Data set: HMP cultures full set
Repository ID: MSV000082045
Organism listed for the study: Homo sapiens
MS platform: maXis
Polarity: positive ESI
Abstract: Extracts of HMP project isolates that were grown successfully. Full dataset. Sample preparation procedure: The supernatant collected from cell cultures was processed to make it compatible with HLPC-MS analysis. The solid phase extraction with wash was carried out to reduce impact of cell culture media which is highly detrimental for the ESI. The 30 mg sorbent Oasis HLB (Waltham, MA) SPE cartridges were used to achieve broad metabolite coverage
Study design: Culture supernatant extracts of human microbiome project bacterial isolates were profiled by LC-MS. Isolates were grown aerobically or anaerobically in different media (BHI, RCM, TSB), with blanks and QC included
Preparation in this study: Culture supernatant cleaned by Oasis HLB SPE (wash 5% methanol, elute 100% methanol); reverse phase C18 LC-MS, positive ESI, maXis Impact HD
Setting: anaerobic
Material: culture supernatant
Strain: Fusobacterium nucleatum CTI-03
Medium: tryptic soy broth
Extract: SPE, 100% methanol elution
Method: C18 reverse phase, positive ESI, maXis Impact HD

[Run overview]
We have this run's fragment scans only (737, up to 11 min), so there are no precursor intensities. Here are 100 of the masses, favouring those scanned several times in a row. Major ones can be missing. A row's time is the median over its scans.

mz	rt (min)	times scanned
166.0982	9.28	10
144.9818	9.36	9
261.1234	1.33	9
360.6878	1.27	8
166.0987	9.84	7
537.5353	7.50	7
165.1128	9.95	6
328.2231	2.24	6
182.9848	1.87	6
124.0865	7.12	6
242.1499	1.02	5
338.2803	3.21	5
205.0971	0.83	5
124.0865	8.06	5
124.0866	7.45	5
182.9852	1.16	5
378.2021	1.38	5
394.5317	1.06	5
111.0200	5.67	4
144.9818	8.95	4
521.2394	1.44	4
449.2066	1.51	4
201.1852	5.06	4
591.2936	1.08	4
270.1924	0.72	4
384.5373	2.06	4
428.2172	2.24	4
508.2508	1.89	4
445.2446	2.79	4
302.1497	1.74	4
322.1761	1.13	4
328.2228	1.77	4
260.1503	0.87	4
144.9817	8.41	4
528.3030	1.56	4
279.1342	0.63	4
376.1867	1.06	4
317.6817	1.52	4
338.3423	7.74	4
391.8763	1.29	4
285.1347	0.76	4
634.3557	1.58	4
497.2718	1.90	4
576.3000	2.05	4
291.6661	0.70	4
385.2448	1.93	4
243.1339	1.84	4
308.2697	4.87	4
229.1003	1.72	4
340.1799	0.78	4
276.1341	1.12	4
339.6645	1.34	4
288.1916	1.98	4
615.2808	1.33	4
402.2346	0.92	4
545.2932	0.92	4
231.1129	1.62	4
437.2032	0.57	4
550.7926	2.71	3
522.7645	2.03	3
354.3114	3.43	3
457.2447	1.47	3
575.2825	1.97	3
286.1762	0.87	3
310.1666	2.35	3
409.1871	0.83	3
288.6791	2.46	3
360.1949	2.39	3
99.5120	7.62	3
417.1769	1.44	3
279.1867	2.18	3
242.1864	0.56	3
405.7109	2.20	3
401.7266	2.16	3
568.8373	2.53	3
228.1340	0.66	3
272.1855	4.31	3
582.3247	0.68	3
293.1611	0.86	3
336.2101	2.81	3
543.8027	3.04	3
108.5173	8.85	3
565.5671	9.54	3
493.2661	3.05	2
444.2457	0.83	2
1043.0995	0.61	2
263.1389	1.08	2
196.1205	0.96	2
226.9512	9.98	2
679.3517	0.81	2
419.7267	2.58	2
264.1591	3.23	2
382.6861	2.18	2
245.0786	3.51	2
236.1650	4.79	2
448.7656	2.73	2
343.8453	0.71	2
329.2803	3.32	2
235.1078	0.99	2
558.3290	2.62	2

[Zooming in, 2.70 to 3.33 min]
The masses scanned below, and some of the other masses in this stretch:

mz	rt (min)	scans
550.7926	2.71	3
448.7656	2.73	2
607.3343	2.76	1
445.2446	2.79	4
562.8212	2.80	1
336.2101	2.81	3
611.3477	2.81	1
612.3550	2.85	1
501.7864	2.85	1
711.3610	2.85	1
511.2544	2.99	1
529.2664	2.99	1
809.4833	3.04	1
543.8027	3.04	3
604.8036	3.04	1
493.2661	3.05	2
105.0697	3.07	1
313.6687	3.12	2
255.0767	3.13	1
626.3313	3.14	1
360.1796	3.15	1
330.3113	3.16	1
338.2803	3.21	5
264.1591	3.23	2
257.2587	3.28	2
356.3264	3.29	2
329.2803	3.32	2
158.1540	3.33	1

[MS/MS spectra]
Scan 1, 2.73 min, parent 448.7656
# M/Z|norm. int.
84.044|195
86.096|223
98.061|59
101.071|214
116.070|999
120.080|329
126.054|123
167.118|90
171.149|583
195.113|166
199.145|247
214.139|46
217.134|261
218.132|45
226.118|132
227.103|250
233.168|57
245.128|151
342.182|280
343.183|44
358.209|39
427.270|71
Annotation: Fragments with one fitting formula: 171.149 C9H19N2O+, 116.070 C5H10NO2+, 101.071 C4H9N2O+, 86.096 C5H12N+, 84.044 C4H6NO+.

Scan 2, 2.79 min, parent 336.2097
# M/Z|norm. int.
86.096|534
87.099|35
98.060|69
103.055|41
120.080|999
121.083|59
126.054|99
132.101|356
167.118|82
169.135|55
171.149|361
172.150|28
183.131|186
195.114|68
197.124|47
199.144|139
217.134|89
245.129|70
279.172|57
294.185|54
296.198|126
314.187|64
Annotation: Fragments with one fitting formula: 167.118 C9H15N2O+, 120.080 C8H10N+, 86.096 C5H12N+.

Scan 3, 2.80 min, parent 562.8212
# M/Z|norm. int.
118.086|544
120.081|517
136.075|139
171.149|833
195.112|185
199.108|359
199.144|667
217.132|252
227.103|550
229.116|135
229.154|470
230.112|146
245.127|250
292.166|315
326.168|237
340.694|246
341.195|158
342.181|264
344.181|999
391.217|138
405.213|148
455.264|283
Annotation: Fragments with one fitting formula: 120.081 C8H10N+, 118.086 C5H12NO2+.

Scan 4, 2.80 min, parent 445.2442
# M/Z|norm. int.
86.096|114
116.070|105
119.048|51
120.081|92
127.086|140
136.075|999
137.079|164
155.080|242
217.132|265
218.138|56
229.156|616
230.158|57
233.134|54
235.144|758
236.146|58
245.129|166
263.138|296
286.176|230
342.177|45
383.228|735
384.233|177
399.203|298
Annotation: Tentative formulas, best first: C23H33N4O5+ 0.11. Mass differences fit C2H6O to 399.203. Fragments with one fitting formula: 120.081 C8H10N+, 116.070 C5H10NO2+, 86.096 C5H12N+.

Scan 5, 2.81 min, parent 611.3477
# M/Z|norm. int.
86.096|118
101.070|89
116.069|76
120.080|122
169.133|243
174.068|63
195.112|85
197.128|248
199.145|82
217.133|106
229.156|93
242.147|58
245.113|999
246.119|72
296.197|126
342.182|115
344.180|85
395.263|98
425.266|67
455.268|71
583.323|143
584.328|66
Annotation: Fragments with one fitting formula: 120.080 C8H10N+, 116.069 C5H10NO2+, 101.070 C4H9N2O+, 86.096 C5H12N+.

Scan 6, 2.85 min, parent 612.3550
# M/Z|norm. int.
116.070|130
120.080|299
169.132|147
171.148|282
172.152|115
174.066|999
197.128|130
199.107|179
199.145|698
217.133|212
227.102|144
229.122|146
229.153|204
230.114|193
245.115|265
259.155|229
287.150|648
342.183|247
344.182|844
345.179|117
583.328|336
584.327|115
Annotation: Fragments with one fitting formula: 120.080 C8H10N+, 116.070 C5H10NO2+.

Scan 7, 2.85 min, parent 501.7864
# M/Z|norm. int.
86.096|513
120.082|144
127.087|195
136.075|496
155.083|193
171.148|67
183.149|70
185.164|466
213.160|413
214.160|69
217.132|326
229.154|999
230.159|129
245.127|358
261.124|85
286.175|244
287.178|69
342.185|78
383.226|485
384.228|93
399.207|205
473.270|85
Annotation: Fragments with one fitting formula: 86.096 C5H12N+.

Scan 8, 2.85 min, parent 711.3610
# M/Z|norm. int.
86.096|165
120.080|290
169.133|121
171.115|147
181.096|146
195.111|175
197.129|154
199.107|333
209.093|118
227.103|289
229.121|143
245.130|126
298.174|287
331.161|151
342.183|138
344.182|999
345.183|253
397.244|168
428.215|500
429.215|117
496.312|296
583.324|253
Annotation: Fragments with one fitting formula: 86.096 C5H12N+.

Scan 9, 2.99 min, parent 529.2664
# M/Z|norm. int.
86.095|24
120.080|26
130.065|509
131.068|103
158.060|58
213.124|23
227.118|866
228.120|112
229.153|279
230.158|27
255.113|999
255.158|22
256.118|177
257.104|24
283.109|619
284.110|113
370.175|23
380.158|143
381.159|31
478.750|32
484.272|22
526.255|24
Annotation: Tentative composition C27H37N4O7+. This ion alone may not settle the call. Confidence 0.85.

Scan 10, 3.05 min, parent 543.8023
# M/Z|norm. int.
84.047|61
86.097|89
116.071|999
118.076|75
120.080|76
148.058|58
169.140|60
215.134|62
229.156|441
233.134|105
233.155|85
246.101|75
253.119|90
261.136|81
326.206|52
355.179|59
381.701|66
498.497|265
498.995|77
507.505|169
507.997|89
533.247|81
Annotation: Fragments with one fitting formula: 116.071 C5H10NO2+, 86.097 C5H12N+.

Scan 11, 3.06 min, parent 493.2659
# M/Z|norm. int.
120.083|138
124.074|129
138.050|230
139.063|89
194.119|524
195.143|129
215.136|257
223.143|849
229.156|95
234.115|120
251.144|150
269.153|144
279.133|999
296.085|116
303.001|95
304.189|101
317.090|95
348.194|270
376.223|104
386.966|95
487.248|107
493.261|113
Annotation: C24H37N4O7+; most likely C24H36N4O7 as [M+H]+. No structure assigned. A better scan would help confirm this. Confidence 0.81.

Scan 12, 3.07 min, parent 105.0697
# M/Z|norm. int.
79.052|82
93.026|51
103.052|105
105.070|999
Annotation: The ion is C8H9+. A better scan would help confirm this.

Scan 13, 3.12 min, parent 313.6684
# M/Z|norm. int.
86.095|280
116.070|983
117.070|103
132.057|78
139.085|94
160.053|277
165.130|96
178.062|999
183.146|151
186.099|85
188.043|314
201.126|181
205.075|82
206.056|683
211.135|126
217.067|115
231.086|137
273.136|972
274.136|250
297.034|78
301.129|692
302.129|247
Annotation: Fragments with one fitting formula: 86.095 C5H12N+.

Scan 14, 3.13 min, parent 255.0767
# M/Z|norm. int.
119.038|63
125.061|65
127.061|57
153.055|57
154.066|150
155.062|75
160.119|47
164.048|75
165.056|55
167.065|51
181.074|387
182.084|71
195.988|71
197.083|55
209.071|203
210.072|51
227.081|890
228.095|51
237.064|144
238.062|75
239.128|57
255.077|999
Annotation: C14H11N2O3+; most likely C14H10N2O3 as [M+H]+. No structure assigned. Confidence 0.84.

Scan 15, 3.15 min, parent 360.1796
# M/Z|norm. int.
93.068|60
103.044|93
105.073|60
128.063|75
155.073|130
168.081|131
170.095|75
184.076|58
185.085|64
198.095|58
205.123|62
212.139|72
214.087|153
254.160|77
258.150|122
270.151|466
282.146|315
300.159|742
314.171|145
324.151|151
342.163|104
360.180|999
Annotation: Peaks explained: 300.159 C18H22NO3+, 214.087 C13H12NO2+. Tentative composition C20H26NO5+. Confidence 0.83.

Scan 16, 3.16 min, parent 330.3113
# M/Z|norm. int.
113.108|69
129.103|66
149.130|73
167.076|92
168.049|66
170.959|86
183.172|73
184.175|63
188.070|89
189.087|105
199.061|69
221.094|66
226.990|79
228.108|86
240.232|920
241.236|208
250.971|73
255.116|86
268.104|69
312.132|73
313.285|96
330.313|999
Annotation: Tentative composition C18H40N3O2+. Confidence 0.55.

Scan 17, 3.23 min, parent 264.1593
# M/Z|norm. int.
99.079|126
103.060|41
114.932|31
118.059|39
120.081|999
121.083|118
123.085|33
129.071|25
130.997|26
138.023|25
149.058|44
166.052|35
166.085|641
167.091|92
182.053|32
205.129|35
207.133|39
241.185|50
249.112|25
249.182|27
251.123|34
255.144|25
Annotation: C15H22NO3+; most likely C15H21NO3 as [M+H]+. No structure assigned. Confidence 0.91. Class: Carboxylic acids and derivatives. A better scan would help confirm this.
Possible structures for C15H21NO3 [M+H]+ (probability):
  Phe-C6:0, CCCCCC(=O)NC(Cc1ccccc1)C(=O)O: 0.19
  2-(4-methylpentanoylamino)-3-phenylpropanoic acid, CC(C)CCC(=O)NC(Cc1ccccc1)C(=O)O: 0.12
  not listed: 0.69

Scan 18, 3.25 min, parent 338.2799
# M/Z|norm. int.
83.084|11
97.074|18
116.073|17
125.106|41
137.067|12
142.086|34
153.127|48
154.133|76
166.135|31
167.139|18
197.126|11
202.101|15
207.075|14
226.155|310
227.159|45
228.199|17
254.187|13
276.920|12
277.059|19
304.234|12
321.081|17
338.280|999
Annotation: Assigned product ions: 226.155 C11H20N3O2+, 154.133 C8H16N3+, 153.127 C10H17O+. Tentative composition C19H36N3O2+. Confidence 0.58.

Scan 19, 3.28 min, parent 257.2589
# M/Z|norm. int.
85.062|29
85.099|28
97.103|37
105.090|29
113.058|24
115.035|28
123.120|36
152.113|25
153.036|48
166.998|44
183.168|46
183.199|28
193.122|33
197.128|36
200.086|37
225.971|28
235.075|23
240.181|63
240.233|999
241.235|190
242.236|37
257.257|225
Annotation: C15H33N2O+; most likely C15H32N2O as [M+H]+. No structure assigned. A better scan would help confirm this. Confidence 0.83.
Possible structures for C15H32N2O [M+H]+ (probability):
  N-(3-aminopropyl)dodecanamide, CCCCCCCCCCCC(=O)NCCCN: 0.12
  N-(2-aminoethyl)tridecanamide, CCCCCCCCCCCCC(=O)NCCN: 0.05
  not listed: 0.83

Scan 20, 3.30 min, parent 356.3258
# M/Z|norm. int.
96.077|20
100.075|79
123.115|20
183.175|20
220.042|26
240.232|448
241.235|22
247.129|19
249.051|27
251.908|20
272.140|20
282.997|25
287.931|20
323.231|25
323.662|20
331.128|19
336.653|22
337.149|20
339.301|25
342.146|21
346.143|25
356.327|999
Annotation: Tentative formulas, best first: C20H42N3O2+ 0.69. If right, neutral C20H41N3O2, [M+H]+.

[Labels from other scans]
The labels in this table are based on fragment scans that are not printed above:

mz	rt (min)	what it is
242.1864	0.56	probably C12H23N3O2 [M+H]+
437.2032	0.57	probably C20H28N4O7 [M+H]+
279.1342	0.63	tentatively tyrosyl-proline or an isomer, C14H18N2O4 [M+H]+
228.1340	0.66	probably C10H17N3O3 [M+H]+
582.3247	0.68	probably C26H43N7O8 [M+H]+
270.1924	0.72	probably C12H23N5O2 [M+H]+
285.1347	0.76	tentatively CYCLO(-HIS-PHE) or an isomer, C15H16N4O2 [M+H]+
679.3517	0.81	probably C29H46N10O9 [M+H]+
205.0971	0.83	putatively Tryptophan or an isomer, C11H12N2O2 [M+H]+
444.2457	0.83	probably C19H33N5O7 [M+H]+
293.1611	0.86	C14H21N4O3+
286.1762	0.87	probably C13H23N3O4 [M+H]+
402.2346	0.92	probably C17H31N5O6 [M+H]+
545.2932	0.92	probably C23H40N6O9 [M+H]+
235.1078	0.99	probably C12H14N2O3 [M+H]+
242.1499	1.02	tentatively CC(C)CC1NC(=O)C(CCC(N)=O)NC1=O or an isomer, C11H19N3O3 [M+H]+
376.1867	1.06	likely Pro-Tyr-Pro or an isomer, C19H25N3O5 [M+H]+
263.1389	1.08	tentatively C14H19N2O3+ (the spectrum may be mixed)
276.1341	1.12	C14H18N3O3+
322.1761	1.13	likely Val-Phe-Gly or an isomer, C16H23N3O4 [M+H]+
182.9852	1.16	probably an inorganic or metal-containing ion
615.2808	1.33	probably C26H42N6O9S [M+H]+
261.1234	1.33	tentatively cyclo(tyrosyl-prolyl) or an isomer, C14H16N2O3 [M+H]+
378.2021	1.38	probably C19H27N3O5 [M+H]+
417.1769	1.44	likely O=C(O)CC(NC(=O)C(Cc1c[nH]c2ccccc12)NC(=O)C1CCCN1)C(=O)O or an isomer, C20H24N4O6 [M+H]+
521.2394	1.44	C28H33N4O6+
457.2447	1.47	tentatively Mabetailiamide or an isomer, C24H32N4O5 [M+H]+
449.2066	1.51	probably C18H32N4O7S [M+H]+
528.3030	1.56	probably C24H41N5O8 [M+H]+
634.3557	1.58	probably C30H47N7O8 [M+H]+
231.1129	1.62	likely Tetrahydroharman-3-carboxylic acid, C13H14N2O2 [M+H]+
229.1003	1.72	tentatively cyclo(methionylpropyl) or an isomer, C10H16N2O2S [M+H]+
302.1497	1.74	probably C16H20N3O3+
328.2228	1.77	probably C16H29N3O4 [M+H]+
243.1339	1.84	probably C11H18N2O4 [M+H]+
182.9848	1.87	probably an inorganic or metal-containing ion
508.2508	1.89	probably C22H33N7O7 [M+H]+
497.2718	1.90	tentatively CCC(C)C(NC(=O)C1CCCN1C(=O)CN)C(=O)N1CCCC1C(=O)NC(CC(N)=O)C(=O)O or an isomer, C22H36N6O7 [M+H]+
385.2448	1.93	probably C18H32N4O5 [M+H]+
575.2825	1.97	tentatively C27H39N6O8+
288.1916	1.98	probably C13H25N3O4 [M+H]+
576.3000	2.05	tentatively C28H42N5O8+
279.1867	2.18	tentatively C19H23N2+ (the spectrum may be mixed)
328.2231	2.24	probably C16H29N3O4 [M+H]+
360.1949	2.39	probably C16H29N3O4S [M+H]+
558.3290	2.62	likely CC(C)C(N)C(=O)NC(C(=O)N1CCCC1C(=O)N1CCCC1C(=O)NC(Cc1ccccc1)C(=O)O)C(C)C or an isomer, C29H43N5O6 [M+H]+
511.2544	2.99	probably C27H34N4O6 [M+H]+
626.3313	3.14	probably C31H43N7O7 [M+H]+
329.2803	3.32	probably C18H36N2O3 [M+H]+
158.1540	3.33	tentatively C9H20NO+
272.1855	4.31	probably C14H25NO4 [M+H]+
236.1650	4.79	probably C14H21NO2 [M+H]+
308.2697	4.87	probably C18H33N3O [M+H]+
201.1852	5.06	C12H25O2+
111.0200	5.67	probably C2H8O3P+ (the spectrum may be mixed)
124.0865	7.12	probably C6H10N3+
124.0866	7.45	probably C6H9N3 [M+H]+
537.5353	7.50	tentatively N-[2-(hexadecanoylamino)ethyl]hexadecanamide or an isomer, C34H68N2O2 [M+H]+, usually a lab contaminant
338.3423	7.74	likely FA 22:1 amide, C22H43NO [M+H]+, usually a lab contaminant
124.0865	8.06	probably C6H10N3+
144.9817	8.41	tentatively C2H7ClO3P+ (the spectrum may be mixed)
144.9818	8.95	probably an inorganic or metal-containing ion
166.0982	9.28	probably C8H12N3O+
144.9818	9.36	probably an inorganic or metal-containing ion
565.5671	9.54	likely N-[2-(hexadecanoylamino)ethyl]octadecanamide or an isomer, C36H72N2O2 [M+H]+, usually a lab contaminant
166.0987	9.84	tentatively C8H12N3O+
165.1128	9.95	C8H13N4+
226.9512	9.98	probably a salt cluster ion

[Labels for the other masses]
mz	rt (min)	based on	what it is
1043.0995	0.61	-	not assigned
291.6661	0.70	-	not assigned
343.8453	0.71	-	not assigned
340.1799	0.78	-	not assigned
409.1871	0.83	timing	probably [2M+H]+ of the molecule that gives 205.0971 (putatively Tryptophan or an isomer)
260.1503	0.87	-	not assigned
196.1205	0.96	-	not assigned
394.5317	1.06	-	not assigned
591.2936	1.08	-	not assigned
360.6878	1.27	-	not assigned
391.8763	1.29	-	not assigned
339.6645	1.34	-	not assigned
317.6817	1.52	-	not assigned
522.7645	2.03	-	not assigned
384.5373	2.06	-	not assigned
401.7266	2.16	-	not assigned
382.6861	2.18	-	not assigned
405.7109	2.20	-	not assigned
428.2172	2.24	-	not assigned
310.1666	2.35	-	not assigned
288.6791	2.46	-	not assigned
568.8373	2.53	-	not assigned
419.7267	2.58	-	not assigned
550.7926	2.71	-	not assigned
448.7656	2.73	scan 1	not assigned
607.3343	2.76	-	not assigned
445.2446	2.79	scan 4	not assigned
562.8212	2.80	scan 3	not assigned
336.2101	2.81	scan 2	not assigned
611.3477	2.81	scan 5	not assigned
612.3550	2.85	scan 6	not assigned
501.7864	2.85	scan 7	not assigned
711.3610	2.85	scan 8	not assigned
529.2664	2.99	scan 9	tentatively C27H37N4O7+
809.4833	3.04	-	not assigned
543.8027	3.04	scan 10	not assigned
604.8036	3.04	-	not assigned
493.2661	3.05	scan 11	probably C24H36N4O7 [M+H]+
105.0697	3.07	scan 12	probably C8H9+
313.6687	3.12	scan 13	not assigned
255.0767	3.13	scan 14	probably C14H10N2O3 [M+H]+
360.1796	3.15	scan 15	tentatively C20H26NO5+
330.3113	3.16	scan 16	tentatively C18H40N3O2+
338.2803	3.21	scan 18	tentatively C19H36N3O2+
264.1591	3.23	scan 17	probably C15H21NO3 [M+H]+
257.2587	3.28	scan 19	probably C15H32N2O [M+H]+
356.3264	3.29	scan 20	not assigned
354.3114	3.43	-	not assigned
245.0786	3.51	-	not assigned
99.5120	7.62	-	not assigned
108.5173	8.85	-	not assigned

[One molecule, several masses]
- At 0.83 min, 2 masses probably come from one molecule, putatively Tryptophan or an isomer (C11H12N2O2): 205.0971 [M+H]+ and 409.1871 [2M+H]+.